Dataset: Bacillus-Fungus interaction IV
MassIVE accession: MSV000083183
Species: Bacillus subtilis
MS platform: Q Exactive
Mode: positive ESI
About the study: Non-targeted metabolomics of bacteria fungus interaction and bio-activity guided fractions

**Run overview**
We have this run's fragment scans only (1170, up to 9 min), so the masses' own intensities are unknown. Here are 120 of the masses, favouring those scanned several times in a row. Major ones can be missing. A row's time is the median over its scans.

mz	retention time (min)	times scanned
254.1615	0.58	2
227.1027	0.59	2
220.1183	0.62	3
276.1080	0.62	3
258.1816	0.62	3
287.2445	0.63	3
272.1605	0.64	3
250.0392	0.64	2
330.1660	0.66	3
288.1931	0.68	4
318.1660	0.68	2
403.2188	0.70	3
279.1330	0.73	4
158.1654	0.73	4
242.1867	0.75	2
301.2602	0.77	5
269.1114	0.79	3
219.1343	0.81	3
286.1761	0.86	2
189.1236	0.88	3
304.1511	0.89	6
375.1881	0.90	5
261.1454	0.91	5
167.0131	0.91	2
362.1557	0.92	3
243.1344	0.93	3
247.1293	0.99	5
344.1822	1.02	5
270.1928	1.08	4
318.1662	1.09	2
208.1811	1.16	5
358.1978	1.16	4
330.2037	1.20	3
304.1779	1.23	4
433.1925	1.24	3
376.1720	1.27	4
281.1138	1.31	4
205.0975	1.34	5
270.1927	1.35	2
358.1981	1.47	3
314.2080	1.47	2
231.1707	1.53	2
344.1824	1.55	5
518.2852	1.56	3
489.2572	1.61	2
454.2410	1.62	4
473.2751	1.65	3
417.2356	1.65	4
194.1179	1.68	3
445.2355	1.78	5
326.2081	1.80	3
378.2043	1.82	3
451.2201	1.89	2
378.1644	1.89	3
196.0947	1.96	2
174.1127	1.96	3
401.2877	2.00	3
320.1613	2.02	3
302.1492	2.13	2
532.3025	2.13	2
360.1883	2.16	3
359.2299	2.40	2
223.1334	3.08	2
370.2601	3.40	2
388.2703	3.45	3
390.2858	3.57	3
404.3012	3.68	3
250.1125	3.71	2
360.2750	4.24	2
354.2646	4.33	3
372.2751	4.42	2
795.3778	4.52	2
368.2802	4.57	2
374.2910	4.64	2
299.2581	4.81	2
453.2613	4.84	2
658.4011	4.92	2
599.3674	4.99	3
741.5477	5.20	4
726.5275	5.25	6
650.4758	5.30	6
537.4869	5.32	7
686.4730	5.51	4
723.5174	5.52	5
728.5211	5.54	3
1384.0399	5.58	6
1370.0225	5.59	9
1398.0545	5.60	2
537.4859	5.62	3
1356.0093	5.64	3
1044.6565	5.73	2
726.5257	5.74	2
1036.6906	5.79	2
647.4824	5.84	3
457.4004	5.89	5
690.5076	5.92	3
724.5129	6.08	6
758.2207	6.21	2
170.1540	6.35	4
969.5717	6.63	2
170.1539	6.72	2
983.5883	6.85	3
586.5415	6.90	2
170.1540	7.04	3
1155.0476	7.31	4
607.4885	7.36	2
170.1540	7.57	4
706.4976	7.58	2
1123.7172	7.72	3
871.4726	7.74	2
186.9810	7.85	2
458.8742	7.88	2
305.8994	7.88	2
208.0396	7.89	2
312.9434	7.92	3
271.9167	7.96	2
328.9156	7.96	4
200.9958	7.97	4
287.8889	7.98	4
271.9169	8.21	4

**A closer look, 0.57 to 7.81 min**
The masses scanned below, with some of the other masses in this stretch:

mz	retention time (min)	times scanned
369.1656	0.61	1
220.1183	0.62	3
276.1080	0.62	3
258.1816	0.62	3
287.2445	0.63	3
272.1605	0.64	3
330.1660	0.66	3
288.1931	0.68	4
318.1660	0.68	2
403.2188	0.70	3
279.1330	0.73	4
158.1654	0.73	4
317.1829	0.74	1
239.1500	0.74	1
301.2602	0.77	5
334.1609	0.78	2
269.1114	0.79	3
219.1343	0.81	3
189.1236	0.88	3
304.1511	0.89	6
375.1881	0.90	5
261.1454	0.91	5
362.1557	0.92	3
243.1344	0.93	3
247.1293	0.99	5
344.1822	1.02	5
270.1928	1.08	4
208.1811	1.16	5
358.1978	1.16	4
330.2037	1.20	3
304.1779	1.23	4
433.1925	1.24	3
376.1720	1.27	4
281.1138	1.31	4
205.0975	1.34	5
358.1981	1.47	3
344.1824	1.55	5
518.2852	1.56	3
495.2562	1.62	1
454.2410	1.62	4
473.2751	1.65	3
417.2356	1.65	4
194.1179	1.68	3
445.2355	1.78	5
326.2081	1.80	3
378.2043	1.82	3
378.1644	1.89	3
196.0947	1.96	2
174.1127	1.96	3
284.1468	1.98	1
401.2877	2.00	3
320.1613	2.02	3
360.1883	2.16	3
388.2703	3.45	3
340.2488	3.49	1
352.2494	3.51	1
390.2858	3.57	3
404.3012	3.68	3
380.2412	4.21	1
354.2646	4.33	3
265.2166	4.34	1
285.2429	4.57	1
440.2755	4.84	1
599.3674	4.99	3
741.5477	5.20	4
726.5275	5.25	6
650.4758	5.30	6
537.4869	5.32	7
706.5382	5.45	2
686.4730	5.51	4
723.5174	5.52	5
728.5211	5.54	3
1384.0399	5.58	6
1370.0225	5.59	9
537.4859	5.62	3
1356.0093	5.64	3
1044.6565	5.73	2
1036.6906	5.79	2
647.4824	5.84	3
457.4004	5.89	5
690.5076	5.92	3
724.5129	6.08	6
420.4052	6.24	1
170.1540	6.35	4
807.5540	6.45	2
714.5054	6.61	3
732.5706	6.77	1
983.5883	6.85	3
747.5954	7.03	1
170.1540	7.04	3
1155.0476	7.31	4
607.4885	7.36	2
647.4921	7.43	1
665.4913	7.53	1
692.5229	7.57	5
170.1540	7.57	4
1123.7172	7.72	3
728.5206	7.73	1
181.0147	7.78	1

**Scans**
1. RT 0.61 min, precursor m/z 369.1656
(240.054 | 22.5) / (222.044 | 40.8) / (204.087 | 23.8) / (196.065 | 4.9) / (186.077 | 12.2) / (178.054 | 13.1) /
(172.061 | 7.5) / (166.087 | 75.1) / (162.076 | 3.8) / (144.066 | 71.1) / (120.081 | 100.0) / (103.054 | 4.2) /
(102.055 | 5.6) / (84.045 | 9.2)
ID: Losses from the precursor: C8H13NO5 to 166.087. Small ions: 172.061 C7H10NO4+, 144.066 C6H10NO3+, 120.081 C8H10N+, 102.055 C4H8NO2+, 84.045 C4H6NO+. Formula candidates: C17H25N2O7+ 0.22.

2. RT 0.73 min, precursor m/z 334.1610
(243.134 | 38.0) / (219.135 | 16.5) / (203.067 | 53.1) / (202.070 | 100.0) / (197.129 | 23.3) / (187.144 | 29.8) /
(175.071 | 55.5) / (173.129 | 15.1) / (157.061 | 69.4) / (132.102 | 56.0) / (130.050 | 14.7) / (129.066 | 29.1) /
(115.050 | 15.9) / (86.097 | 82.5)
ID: Ion C13H24N3O7+, likely [M+H]+ of C13H23N3O7; structure open.
Assigned peaks: 86.097 C5H12N+; 115.050 C4H7N2O2+; 129.066 C5H9N2O2+; 130.050 C5H8NO3+; 132.102 C6H14NO2+; 157.061 C6H9N2O3+ loss of C7H15NO4; 173.129 C8H17N2O2+ loss of C5H7NO5; 175.071 C6H11N2O4+ loss of C7H13NO3; 187.144 C9H19N2O2+ loss of C4H5NO5; 197.129 C10H17N2O2+ loss of C3H7NO5; 203.067 C7H11N2O5+ loss of C6H13NO2; 219.135 C9H19N2O4+ loss of C4H5NO3; 243.134 C11H19N2O4+ loss of C2H5NO3
Ranked candidates for C13H23N3O7 [M+H]+: Ser-Asp-Leu, CC(C)CC(NC(=O)C(CC(=O)O)NC(=O)C(N)CO)C(=O)O (0.08); Ser-Asp-Ile, CCC(C)C(NC(=O)C(CC(=O)O)NC(=O)C(N)CO)C(=O)O (0.05); none of these (0.87)

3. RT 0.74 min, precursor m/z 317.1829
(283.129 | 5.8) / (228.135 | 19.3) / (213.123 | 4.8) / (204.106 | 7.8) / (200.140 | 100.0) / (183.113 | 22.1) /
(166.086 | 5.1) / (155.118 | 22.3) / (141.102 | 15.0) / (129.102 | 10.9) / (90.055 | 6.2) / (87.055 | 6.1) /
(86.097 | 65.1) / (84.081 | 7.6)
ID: Ion C13H25N4O5+, likely [M+H]+ of C13H24N4O5; structure open.
Assigned peaks: 84.081 C5H10N+; 86.097 C5H12N+; 87.055 C3H7N2O+; 90.055 C3H8NO2+; 129.102 C6H13N2O+ loss of C7H12N2O4; 141.102 C7H13N2O+ loss of C6H12N2O4; 155.118 C8H15N2O+ loss of C5H10N2O4; 166.086 C9H12NO2+ loss of C4H13N3O3; 183.113 C9H15N2O2+ loss of C4H10N2O3; 200.140 C9H18N3O2+ loss of C4H7NO3; 213.123 C10H17N2O3+ loss of C3H8N2O2; 228.135 C10H18N3O3+ loss of C3H7NO2
Ranked candidates for C13H24N4O5 [M+H]+: Asn-Ile-Ala, CCC(C)C(NC(=O)C(N)CC(N)=O)C(=O)NC(C)C(=O)O (0.41); Asn-Leu-Ala, CC(C)CC(NC(=O)C(N)CC(N)=O)C(=O)NC(C)C(=O)O (0.07); none of these (0.52)

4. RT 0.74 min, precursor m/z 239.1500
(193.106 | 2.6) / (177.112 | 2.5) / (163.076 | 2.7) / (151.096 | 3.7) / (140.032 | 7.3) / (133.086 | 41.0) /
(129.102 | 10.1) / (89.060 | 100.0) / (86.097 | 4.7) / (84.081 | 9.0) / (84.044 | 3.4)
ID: Small ions: 133.086 C6H13O3+, 129.102 C6H13N2O+, 89.060 C4H9O2+, 84.081 C5H10N+. Formula candidates: C10H23O6+ 0.38.

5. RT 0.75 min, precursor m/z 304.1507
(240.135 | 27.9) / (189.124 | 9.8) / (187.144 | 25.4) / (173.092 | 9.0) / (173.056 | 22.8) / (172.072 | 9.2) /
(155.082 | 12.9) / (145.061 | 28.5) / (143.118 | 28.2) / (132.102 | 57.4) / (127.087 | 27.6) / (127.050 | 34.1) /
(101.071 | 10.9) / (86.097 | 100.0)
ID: Ion C12H22N3O6+, likely [M+H]+ of C12H21N3O6; structure open.
Assigned peaks: 86.097 C5H12N+; 101.071 C4H9N2O+; 127.050 C5H7N2O2+ loss of C7H15NO4; 127.087 C6H11N2O+ loss of C6H11NO5; 132.102 C6H14NO2+ loss of C6H8N2O4; 143.118 C7H15N2O+ loss of C5H7NO5; 145.061 C5H9N2O3+ loss of C7H13NO3; 155.082 C7H11N2O2+ loss of C5H11NO4; 172.072 C6H10N3O3+ loss of C6H12O3; 173.056 C6H9N2O4+ loss of C6H13NO2; 173.092 C7H13N2O3+ loss of C5H9NO3; 187.144 C9H19N2O2+ loss of C3H3NO4; 189.124 C8H17N2O3+ loss of C4H5NO3; 240.135 C11H18N3O3+ loss of CH2O2 + H2O

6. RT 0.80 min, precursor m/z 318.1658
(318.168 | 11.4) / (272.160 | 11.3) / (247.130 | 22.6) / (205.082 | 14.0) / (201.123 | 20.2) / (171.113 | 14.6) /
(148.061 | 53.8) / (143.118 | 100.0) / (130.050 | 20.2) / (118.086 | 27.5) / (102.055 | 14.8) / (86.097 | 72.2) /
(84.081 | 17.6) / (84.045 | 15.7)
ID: Ion C13H24N3O6+, likely [M+H]+ of C13H23N3O6; structure open.
Assigned peaks: 84.045 C4H6NO+; 84.081 C5H10N+; 86.097 C5H12N+; 102.055 C4H8NO2+; 118.086 C5H12NO2+; 130.050 C5H8NO3+ loss of C8H16N2O3; 143.118 C7H15N2O+ loss of C6H9NO5; 148.061 C5H10NO4+ loss of C8H14N2O2; 171.113 C8H15N2O2+ loss of C5H9NO4; 201.123 C9H17N2O3+ loss of C4H7NO3; 205.082 C7H13N2O5+ loss of C6H11NO; 247.130 C10H19N2O5+ loss of C3H5NO; 272.160 C12H22N3O4+ loss of CH2O2; 318.168 precursor
Ranked candidates for C13H23N3O6 [M+H]+: Ala-Val-Glu, CC(N)C(=O)NC(C(=O)NC(CCC(=O)O)C(=O)O)C(C)C (0.07); Leu-Gly-Glu, CC(C)CC(N)C(=O)NCC(=O)NC(CCC(=O)O)C(=O)O (0.04); Gly-Leu-Glu, CC(C)CC(NC(=O)CN)C(=O)NC(CCC(=O)O)C(=O)O (0.03); none of these (0.86)

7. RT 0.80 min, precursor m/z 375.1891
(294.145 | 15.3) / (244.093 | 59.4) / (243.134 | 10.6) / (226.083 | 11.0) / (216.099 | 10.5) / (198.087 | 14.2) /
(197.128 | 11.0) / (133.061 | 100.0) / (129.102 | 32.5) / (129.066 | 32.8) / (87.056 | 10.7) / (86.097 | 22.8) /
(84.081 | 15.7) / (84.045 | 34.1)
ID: Ion C15H27N4O7+, likely [M+H]+ of C15H26N4O7; structure open.
Assigned peaks: 84.045 C4H6NO+; 84.081 C5H10N+; 86.097 C5H12N+; 87.056 C3H7N2O+; 129.066 C5H9N2O2+; 129.102 C6H13N2O+; 133.061 C4H9N2O3+; 197.128 C10H17N2O2+ loss of C5H10N2O5; 198.087 C8H12N3O3+ loss of C7H15NO4; 216.099 C8H14N3O4+ loss of C7H13NO3; 226.083 C9H12N3O4+ loss of C6H15NO3; 243.134 C11H19N2O4+ loss of C4H8N2O3; 244.093 C9H14N3O5+ loss of C6H13NO2; 294.145 C14H20N3O4+

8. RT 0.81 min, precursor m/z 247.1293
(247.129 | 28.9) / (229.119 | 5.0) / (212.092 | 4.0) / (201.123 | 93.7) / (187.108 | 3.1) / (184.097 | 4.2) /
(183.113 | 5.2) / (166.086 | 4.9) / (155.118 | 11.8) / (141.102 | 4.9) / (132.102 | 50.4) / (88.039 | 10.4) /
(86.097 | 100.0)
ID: The ion is C10H19N2O5+. May be an in-source fragment.
Assigned peaks: 86.097 C5H12N+ loss of C5H7NO5; 88.039 C3H6NO2+ loss of C7H13NO3; 132.102 C6H14NO2+ loss of C4H5NO3; 141.102 C7H13N2O+ loss of C3H6O4; 155.118 C8H15N2O+ loss of C2H4O4; 166.086 C9H12NO2+; 183.113 C9H15N2O2+ loss of CH2O2 + H2O; 184.097 C9H14NO3+ loss of CH5NO2; 201.123 C9H17N2O3+ loss of CH2O2; 212.092 C10H14NO4+ loss of H2O + NH3; 229.119 C10H17N2O4+ loss of H2O; 247.129 precursor

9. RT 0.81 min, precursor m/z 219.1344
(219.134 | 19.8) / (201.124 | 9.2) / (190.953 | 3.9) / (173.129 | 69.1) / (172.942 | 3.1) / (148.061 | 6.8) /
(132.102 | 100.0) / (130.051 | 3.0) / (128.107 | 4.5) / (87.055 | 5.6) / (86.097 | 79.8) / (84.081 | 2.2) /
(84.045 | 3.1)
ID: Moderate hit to Serylleucine, CC(C)CC(NC(=O)C(N)CO)C(=O)O; C9H18N2O4 as [M+H]+. The formula is firmer than the structure. (Organic acids and derivatives > Carboxylic acids and derivatives).
Assigned peaks: 86.097 C5H12N+ loss of C4H7NO4; 87.055 C3H7N2O+ loss of C6H12O3; 132.102 C6H14NO2+ loss of C3H5NO2; 173.129 C8H17N2O2+ loss of CH2O2; 201.124 C9H17N2O3+ loss of H2O; 219.134 precursor

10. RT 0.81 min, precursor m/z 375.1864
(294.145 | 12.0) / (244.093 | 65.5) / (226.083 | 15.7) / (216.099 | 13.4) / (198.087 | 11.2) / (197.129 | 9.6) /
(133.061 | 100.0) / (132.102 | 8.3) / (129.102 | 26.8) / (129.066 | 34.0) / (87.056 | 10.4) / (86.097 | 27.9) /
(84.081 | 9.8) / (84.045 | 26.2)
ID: Ion C15H27N4O7+, likely [M+H]+ of C15H26N4O7; structure open.
Assigned peaks: 84.045 C4H6NO+; 84.081 C5H10N+; 86.097 C5H12N+; 87.056 C3H7N2O+; 129.066 C5H9N2O2+; 129.102 C6H13N2O+; 132.102 C6H14NO2+; 133.061 C4H9N2O3+; 197.129 C10H17N2O2+ loss of C5H10N2O5; 198.087 C8H12N3O3+ loss of C7H15NO4; 216.099 C8H14N3O4+ loss of C7H13NO3; 226.083 C9H12N3O4+ loss of C6H15NO3; 244.093 C9H14N3O5+ loss of C6H13NO2; 294.145 C14H20N3O4+

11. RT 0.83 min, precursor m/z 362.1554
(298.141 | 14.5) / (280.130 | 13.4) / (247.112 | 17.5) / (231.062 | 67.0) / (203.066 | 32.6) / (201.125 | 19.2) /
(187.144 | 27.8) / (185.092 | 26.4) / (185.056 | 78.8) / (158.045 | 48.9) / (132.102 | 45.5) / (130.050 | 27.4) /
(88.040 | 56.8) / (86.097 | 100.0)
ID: Ion C14H24N3O8+, likely [M+H]+ of C14H23N3O8; structure open. Likely class: Polypeptides.
Assigned peaks: 86.097 C5H12N+; 88.040 C3H6NO2+; 130.050 C5H8NO3+; 132.102 C6H14NO2+; 158.045 C6H8NO4+; 185.056 C7H9N2O4+ loss of C7H15NO4; 185.092 C8H13N2O3+ loss of C6H11NO5; 187.144 C9H19N2O2+ loss of C5H5NO6; 203.066 C7H11N2O5+ loss of C7H13NO3; 231.062 C8H11N2O6+ loss of C6H13NO2; 280.130 C13H18N3O4+; 298.141 C13H20N3O5+ loss of CH2O2 + H2O
Ranked candidates for C14H23N3O8 [M+H]+: Asp-Asp-Leu, CC(C)CC(NC(=O)C(CC(=O)O)NC(=O)C(N)CC(=O)O)C(=O)O (0.14); Asp-Asp-Ile, CCC(C)C(NC(=O)C(CC(=O)O)NC(=O)C(N)CC(=O)O)C(=O)O (0.13); none of these (0.73)

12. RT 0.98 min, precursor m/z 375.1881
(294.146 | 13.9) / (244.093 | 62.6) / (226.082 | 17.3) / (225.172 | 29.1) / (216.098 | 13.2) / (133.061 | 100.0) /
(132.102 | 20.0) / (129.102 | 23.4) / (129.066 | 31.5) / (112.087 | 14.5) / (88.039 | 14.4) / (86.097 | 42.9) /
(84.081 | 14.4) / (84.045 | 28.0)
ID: Ion C15H27N4O7+, likely [M+H]+ of C15H26N4O7; structure open.
Assigned peaks: 84.045 C4H6NO+; 84.081 C5H10N+; 86.097 C5H12N+; 88.039 C3H6NO2+; 112.087 C5H10N3+; 129.066 C5H9N2O2+; 129.102 C6H13N2O+; 132.102 C6H14NO2+; 133.061 C4H9N2O3+; 216.098 C8H14N3O4+ loss of C7H13NO3; 225.172 C11H21N4O+ loss of C4H6O6; 226.082 C9H12N3O4+ loss of C6H15NO3; 244.093 C9H14N3O5+ loss of C6H13NO2; 294.146 C14H20N3O4+

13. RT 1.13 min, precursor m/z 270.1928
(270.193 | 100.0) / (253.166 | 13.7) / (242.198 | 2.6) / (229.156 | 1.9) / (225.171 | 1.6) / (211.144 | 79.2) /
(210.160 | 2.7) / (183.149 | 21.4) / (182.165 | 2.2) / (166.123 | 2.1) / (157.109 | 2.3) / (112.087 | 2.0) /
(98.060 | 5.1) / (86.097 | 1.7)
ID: The ion is C12H24N5O2+. Likely class: Carboxylic acids and derivatives.
Assigned peaks: 98.060 C5H8NO+ loss of C7H16N4O; 183.149 C10H19N2O+ loss of C2H5N3O; 211.144 C11H19N2O2+ loss of CH5N3; 253.166 C12H21N4O2+ loss of NH3; 270.193 precursor

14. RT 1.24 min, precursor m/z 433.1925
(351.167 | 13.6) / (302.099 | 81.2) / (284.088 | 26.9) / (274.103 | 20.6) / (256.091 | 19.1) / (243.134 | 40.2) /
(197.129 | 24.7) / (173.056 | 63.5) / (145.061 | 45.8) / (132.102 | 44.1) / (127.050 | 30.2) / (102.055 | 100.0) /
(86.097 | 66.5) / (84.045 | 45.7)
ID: Ion C17H29N4O9+, likely [M+H]+ of C17H28N4O9; structure open. Likely class: Polypeptides.
Assigned peaks: 84.045 C4H6NO+; 86.097 C5H12N+; 102.055 C4H8NO2+; 127.050 C5H7N2O2+; 132.102 C6H14NO2+; 145.061 C5H9N2O3+; 173.056 C6H9N2O4+; 197.129 C10H17N2O2+; 243.134 C11H19N2O4+ loss of C6H10N2O5; 274.103 C10H16N3O6+ loss of C7H13NO3; 284.088 C11H14N3O6+ loss of C6H15NO3; 302.099 C11H16N3O7+ loss of C6H13NO2; 351.167 C16H23N4O5+

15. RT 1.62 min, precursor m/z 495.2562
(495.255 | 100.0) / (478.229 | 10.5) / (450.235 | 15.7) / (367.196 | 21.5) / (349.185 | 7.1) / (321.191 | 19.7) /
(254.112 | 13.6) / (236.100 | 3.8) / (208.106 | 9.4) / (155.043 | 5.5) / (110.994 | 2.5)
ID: Ion C20H36N6NaO7+, likely [M+Na]+ of C20H36N6O7; structure open. Likely class: Polypeptides.
Assigned peaks: 110.994 C4HNO3+•; 155.043 C4H8N2NaO3+; 208.106 C8H15N3NaO2+; 254.112 C9H17N3NaO4+; 478.229 C20H33N5NaO7+ loss of NH3; 495.255 precursor

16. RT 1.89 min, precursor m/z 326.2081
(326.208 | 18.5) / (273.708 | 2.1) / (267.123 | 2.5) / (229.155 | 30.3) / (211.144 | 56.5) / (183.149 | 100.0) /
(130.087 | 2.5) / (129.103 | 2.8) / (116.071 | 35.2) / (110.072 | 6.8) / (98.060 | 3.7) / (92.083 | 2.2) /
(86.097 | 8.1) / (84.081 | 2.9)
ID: Ion C16H28N3O4+, likely [M+H]+ of C16H27N3O4; structure open.
Assigned peaks: 86.097 C5H12N+; 110.072 C5H8N3+; 116.071 C5H10NO2+; 183.149 C10H19N2O+ loss of C6H9NO3; 211.144 C11H19N2O2+ loss of C5H9NO2; 229.155 C11H21N2O3+ loss of C5H7NO; 326.208 precursor
Ranked candidates for C16H27N3O4 [M+H]+: Pro-Ile-Pro, CCC(C)C(NC(=O)C1CCCN1)C(=O)N1CCCC1C(=O)O (0.47); Pro-Leu-Pro, CC(C)CC(NC(=O)C1CCCN1)C(=O)N1CCCC1C(=O)O (0.14); none of these (0.39)

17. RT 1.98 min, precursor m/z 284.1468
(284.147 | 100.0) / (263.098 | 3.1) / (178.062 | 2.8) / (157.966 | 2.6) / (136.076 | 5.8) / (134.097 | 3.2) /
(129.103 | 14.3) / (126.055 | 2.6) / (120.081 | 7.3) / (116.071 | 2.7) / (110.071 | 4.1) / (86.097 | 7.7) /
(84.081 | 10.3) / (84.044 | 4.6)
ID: Ion C12H23NNaO5+, likely [M+Na]+ of C12H23NO5; structure open. Another ion of the same compound would help confirm this.
Assigned peaks: 84.044 C4H6NO+; 84.081 C5H10N+; 86.097 C5H12N+ loss of C7H11NaO5; 116.071 C5H10NO2+ loss of C7H13NaO3; 120.081 C8H10N+; 126.055 C6H8NO2+; 134.097 C9H12N+; 136.076 C8H10NO+; 284.147 precursor

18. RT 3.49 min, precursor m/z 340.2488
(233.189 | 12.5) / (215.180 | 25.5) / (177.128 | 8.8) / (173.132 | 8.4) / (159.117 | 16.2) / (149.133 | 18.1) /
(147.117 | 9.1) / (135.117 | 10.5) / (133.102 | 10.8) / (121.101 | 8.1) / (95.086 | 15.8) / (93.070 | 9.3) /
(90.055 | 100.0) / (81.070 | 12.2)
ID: Ion C19H34NO4+, likely [M+H]+ of C19H33NO4; structure open. Likely class: Carboxylic acids and derivatives.
Assigned peaks: 81.070 C6H9+; 90.055 C3H8NO2+; 93.070 C7H9+; 95.086 C7H11+; 121.101 C9H13+; 133.102 C10H13+; 135.117 C10H15+; 147.117 C11H15+ loss of C8H19NO4; 149.133 C11H17+ loss of C8H17NO4; 159.117 C12H15+; 173.132 C13H17+; 177.128 C12H17O+ loss of C7H17NO3; 215.180 C16H23+

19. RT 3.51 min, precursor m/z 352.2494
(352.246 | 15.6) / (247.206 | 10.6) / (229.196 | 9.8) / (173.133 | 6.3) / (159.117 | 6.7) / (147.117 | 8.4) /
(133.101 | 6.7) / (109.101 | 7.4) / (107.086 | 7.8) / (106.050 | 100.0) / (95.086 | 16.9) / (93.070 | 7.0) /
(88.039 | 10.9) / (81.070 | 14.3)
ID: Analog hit: FA 18:2 amide of serine | [M+H]+ | delta -16.0313 | -CH4. That gives C20H33NO4 ([M+H]+). The formula is firmer than the structure.
Assigned peaks: 81.070 C6H9+; 88.039 C3H6NO2+; 93.070 C7H9+; 95.086 C7H11+; 106.050 C3H8NO3+; 107.086 C8H11+; 109.101 C8H13+; 133.101 C10H13+; 147.117 C11H15+; 159.117 C12H15+ loss of C8H19NO4; 173.133 C13H17+ loss of C7H17NO4; 247.206 C17H27O+ loss of C3H7NO3; 352.246 precursor

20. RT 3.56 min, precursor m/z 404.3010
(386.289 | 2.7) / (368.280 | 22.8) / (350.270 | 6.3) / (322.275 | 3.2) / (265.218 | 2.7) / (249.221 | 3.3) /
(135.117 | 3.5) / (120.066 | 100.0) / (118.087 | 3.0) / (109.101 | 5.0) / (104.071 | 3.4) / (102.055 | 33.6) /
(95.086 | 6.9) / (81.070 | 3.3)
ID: Ion C21H42NO6+, likely [M+H]+ of C21H41NO6; structure open.
Assigned peaks: 95.086 C7H11+; 102.055 C4H8NO2+; 109.101 C8H13+; 120.066 C4H10NO3+; 350.270 C21H36NO3+ loss of 3 H2O; 368.280 C21H38NO4+ loss of 2 H2O

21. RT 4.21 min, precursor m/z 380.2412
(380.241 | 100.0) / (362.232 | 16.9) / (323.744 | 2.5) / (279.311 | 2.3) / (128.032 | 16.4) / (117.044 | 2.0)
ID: Tentative composition C19H35NNaO5+.
Assigned peaks: 128.032 C3H7NNaO3+; 362.232 C19H33NNaO4+ loss of H2O; 380.241 precursor

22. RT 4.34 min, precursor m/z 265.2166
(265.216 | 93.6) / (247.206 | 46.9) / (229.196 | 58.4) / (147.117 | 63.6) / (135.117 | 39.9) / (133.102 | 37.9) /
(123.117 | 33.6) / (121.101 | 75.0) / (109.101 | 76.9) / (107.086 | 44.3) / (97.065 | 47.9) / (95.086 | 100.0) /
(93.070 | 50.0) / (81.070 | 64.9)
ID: The ion is C17H29O2+. A better scan would help confirm this.
Assigned peaks: 81.070 C6H9+ loss of C11H20O2; 93.070 C7H9+ loss of C10H20O2; 95.086 C7H11+ loss of C10H18O2; 97.065 C6H9O+ loss of C11H20O; 107.086 C8H11+ loss of C9H18O2; 109.101 C8H13+ loss of C9H16O2; 121.101 C9H13+ loss of C8H16O2; 123.117 C9H15+ loss of C8H14O2; 133.102 C10H13+ loss of C7H16O2; 135.117 C10H15+ loss of C7H14O2; 147.117 C11H15+ loss of C6H14O2; 229.196 C17H25+ loss of 2 H2O; 247.206 C17H27O+ loss of H2O; 265.216 precursor

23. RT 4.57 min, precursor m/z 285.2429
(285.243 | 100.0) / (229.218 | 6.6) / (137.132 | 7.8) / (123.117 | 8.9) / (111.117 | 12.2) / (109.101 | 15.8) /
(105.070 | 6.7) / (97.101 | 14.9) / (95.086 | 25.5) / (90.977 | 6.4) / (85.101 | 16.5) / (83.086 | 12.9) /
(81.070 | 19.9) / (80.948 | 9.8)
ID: A weak lead: MG 14:0, C17H34O4, [M+H-H2O]+.
Assigned peaks: 81.070 C6H9+; 83.086 C6H11+; 85.101 C6H13+; 95.086 C7H11+ loss of C10H22O3; 97.101 C7H13+ loss of C10H20O3; 105.070 C8H9+; 109.101 C8H13+ loss of C9H20O3; 111.117 C8H15+ loss of C9H18O3; 123.117 C9H15+ loss of C8H18O3; 137.132 C10H17+ loss of C7H16O3; 285.243 precursor

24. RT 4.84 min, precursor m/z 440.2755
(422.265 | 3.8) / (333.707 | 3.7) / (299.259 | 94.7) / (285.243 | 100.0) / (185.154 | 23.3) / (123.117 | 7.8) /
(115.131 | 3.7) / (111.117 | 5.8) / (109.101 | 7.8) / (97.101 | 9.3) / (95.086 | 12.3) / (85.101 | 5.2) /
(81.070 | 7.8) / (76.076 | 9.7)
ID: LPE 15:0, C20H42NO7P, [M+H]+; lysophosphatidylethanolamine by its class-specific fragments.
Assigned peaks: 76.076 C3H10NO+; 81.070 C6H9+; 85.101 C6H13+; 95.086 C7H11+; 97.101 C7H13+; 109.101 C8H13+; 111.117 C8H15+; 123.117 C9H15+; 185.154 C11H21O2+; 285.243 C17H33O3+ loss of C3H10NO4P; 299.259 C18H35O3+ loss of C2H8NO4P

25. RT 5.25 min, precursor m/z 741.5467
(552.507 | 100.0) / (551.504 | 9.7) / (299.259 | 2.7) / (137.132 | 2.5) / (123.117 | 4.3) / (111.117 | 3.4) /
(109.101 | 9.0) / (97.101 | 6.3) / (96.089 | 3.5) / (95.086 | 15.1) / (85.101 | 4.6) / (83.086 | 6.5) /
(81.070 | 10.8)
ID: Tentative composition C38H79NO10P+. The selected precursor is its M+1 isotope peak.

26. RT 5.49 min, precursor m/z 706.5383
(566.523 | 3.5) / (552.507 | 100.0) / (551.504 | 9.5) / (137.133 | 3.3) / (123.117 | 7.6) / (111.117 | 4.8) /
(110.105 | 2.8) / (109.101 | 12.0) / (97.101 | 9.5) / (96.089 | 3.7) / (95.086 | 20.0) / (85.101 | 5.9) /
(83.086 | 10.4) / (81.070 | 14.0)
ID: The ion is C38H77NO8P+.

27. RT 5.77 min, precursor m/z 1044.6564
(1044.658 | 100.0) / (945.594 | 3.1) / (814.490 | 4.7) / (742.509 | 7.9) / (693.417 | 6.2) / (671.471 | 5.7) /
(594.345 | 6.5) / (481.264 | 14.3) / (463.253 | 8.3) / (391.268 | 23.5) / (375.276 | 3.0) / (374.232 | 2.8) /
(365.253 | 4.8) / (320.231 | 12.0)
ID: Ion C52H91N7NaO13+, likely [M+Na]+ of C52H91N7O13; structure open. Likely class: Peptidomimetics.
Assigned peaks: 320.231 C16H31N3NaO2+; 945.594 C49H81N6O12+; 1044.658 precursor

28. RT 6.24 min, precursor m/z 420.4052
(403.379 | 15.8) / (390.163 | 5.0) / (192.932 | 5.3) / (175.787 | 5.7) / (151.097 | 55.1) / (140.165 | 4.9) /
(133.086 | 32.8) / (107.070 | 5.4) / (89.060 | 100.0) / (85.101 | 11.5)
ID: Tentatively 2-[2-(2-octadecoxyethoxy)ethoxy]ethanol, CCCCCCCCCCCCCCCCCCOCCOCCOCCO or a related isomer (C24H50O4, [M+NH4]+). Likely class: Organooxygen compounds.
Assigned peaks: 85.101 C6H13+; 107.070 C4H11O3+; 151.097 C6H15O4+; 403.379 C24H51O4+ loss of NH3

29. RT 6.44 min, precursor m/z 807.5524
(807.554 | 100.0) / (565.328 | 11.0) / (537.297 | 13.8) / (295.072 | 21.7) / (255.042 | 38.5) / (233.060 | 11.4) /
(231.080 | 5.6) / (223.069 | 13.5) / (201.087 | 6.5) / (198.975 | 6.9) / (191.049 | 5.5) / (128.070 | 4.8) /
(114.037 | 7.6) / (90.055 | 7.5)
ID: Small ions: 128.070 C6H10NO2+, 90.055 C3H8NO2+.

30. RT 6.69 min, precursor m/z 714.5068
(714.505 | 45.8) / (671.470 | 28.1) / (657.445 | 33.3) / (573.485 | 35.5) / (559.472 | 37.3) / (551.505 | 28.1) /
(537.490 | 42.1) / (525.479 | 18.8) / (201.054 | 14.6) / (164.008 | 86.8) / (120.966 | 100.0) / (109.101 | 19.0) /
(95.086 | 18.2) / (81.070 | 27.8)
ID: The ion is C37H74NNaO8P+. Likely class: Glycerophospholipids.
Assigned peaks: 81.070 C6H9+; 95.086 C7H11+; 109.101 C8H13+; 164.008 C2H8NNaO4P+; 201.054 C12H9O3+; 537.490 C34H65O4+ loss of C3H9NNaO4P; 551.505 C35H67O4+ loss of C2H7NNaO4P; 573.485 C35H66NaO4+ loss of C2H8NO4P; 657.445 C34H67NaO8P+ loss of C3H7N; 714.505 precursor

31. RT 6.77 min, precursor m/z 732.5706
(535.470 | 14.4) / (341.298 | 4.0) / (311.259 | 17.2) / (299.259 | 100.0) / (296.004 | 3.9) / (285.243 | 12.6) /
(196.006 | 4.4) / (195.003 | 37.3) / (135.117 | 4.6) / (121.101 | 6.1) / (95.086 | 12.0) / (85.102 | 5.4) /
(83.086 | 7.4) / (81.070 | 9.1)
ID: Small ions: 121.101 C9H13+, 95.086 C7H11+, 85.102 C6H13+, 83.086 C6H11+, 81.070 C6H9+.

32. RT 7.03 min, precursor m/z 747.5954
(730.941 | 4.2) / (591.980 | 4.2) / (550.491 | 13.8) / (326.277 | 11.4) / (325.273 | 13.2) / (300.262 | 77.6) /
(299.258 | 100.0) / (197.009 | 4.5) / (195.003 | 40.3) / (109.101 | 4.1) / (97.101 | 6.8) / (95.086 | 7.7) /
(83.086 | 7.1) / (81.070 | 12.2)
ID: Small ions: 97.101 C7H13+, 95.086 C7H11+, 83.086 C6H11+, 81.070 C6H9+.

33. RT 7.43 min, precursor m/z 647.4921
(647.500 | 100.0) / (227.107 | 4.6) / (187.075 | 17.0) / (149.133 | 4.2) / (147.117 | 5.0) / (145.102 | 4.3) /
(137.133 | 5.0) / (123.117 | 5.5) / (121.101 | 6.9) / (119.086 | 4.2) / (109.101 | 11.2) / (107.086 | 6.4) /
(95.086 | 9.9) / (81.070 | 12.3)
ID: Small ions: 149.133 C11H17+, 147.117 C11H15+, 145.102 C11H13+, 137.133 C10H17+, 123.117 C9H15+, 121.101 C9H13+, 119.086 C9H11+, 109.101 C8H13+, 107.086 C8H11+, 95.086 C7H11+, 81.070 C6H9+.

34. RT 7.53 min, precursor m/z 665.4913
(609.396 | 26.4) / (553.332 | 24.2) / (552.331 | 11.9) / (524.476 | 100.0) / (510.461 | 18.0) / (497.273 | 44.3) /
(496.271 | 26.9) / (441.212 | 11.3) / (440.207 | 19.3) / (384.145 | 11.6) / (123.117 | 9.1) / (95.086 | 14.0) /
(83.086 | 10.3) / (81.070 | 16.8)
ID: Small ions: 123.117 C9H15+, 95.086 C7H11+, 83.086 C6H11+, 81.070 C6H9+.

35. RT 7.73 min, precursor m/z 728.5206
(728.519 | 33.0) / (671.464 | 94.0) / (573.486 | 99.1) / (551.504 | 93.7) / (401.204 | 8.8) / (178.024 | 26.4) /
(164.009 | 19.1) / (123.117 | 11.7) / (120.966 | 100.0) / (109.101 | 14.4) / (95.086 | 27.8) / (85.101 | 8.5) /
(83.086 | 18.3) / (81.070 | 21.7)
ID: The ion is C38H76NNaO8P+. Likely class: Glycerophospholipids.
Assigned peaks: 81.070 C6H9+; 83.086 C6H11+; 85.101 C6H13+; 95.086 C7H11+; 109.101 C8H13+; 123.117 C9H15+; 164.009 C2H8NNaO4P+; 178.024 C3H10NNaO4P+; 573.486 C35H66NaO4+ loss of C3H10NO4P; 671.464 C35H69NaO8P+ loss of C3H7N; 728.519 precursor

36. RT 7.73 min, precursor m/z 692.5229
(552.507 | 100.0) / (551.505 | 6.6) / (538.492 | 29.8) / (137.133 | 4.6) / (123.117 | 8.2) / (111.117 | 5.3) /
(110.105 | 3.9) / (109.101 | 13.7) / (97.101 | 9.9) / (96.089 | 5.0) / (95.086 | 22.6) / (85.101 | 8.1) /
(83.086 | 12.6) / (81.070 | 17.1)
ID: The ion is C37H75NO8P+.

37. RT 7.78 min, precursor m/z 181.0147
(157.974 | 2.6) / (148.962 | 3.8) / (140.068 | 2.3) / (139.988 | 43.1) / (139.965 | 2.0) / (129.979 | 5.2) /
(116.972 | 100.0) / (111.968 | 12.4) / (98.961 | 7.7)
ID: Likely inorganic or metal-containing ion.

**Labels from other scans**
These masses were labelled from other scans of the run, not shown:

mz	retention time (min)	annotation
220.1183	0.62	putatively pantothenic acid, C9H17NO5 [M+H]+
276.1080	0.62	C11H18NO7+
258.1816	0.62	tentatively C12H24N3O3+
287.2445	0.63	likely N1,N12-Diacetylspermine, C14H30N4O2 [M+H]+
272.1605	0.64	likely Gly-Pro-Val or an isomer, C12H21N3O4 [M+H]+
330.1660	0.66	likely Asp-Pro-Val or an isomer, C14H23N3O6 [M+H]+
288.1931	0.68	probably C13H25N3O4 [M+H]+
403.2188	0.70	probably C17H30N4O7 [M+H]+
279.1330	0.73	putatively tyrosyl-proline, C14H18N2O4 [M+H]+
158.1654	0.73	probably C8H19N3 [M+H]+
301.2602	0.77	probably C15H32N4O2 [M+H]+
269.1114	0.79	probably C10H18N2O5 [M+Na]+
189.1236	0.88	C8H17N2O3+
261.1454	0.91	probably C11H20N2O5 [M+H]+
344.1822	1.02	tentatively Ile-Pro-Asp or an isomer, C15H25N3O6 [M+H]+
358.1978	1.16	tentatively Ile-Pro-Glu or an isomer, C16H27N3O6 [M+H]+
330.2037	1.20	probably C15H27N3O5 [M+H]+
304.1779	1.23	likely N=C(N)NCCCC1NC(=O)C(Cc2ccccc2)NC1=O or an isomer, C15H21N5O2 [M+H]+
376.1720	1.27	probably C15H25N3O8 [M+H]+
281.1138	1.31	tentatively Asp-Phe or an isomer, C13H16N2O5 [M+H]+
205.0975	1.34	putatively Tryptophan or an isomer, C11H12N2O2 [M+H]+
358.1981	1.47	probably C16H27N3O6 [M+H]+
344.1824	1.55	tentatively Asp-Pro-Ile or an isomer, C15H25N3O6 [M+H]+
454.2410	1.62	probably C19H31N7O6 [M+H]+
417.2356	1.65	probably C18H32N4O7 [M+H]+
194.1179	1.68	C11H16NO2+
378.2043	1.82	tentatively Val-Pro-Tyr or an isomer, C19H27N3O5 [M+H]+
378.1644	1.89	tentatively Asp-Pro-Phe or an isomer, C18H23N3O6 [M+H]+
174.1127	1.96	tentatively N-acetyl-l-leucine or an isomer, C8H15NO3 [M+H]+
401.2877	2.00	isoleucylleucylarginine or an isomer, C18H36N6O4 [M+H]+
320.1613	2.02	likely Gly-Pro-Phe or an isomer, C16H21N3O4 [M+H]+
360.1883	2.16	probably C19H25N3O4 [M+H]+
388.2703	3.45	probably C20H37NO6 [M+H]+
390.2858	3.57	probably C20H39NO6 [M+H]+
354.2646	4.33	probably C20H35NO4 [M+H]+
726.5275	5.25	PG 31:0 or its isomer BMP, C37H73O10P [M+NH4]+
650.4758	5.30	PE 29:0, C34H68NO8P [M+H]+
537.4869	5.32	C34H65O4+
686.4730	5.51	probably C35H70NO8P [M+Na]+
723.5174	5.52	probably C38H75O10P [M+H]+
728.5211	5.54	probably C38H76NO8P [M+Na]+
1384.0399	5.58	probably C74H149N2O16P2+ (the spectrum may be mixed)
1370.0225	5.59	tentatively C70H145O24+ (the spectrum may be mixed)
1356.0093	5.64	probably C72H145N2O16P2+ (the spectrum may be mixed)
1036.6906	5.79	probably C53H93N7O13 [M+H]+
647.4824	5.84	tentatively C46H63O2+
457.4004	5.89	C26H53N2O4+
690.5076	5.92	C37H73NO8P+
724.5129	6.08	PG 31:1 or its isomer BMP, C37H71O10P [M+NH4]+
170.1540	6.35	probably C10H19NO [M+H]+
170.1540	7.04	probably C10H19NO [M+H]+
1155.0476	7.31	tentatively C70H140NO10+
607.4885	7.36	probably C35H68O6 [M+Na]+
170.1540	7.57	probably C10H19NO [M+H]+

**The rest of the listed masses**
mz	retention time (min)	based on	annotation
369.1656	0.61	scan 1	unknown
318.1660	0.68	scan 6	probably C13H23N3O6 [M+H]+
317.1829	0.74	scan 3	probably C13H24N4O5 [M+H]+
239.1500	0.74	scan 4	unknown
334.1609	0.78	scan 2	probably C13H23N3O7 [M+H]+
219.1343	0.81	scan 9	tentatively Serylleucine or an isomer, C9H18N2O4 [M+H]+
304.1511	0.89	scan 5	probably C12H21N3O6 [M+H]+
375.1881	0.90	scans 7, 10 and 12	probably C15H26N4O7 [M+H]+
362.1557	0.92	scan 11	probably C14H23N3O8 [M+H]+
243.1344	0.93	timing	probably [M+H-H2O]+ of the molecule that gives 261.1454 (C11H20N2O5)
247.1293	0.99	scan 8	C10H19N2O5+
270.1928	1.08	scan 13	C12H24N5O2+
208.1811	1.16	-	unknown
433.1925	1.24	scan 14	probably C17H28N4O9 [M+H]+
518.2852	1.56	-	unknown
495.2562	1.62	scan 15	probably C20H36N6O7 [M+Na]+
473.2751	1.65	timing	probably [M+H]+ of the molecule that gives 495.2562 (C20H36N6O7)
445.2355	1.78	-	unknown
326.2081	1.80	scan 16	probably C16H27N3O4 [M+H]+
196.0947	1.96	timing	probably [M+Na]+ of the molecule that gives 174.1127 (tentatively N-acetyl-l-leucine or an isomer)
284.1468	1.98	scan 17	probably C12H23NO5 [M+Na]+
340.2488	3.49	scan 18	probably C19H33NO4 [M+H]+
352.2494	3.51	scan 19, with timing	probably [M+H-2H2O]+ of the molecule that gives 388.2703 (C20H37NO6)
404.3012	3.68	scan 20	probably C21H41NO6 [M+H]+
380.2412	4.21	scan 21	tentatively C19H35NNaO5+
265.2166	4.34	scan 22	probably C17H29O2+
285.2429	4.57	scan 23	tentatively MG 14:0, C17H34O4 [M+H-H2O]+
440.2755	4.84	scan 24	LPE 15:0, C20H42NO7P [M+H]+
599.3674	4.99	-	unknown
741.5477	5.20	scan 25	perhaps an isotope peak of C38H79NO10P+
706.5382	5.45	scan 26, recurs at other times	probably C38H77NO8P+ (perhaps background, or a peak's tail)
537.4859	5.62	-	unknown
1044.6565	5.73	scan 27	probably C52H91N7O13 [M+Na]+
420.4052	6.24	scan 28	tentatively 2-[2-(2-octadecoxyethoxy)ethoxy]ethanol or an isomer, C24H50O4 [M+NH4]+, usually a lab contaminant
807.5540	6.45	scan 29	unknown
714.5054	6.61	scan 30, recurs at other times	C37H74NNaO8P+ (perhaps background, or a peak's tail)
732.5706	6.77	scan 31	unknown
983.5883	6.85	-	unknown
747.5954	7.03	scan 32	unknown
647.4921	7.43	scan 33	unknown
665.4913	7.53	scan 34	unknown
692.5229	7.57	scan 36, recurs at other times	probably C37H75NO8P+ (perhaps background, or a peak's tail)
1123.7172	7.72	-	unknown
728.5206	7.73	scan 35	C38H76NNaO8P+
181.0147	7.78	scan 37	probably an inorganic or metal-containing ion

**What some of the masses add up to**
- At 0.91 min, 2 masses probably come from one molecule, C11H20N2O5: 261.1454 [M+H]+ and 243.1344 [M+H-H2O]+.
- At 1.62 min, 2 masses probably come from one molecule, C20H36N6O7: 495.2562 [M+Na]+ and 473.2751 [M+H]+.
- At 1.96 min, 2 masses probably come from one molecule, tentatively N-acetyl-l-leucine or an isomer (C8H15NO3): 174.1127 [M+H]+ and 196.0947 [M+Na]+.
- At 3.45 min, 2 masses probably come from one molecule, C20H37NO6: 388.2703 [M+H]+ and 352.2494 [M+H-2H2O]+.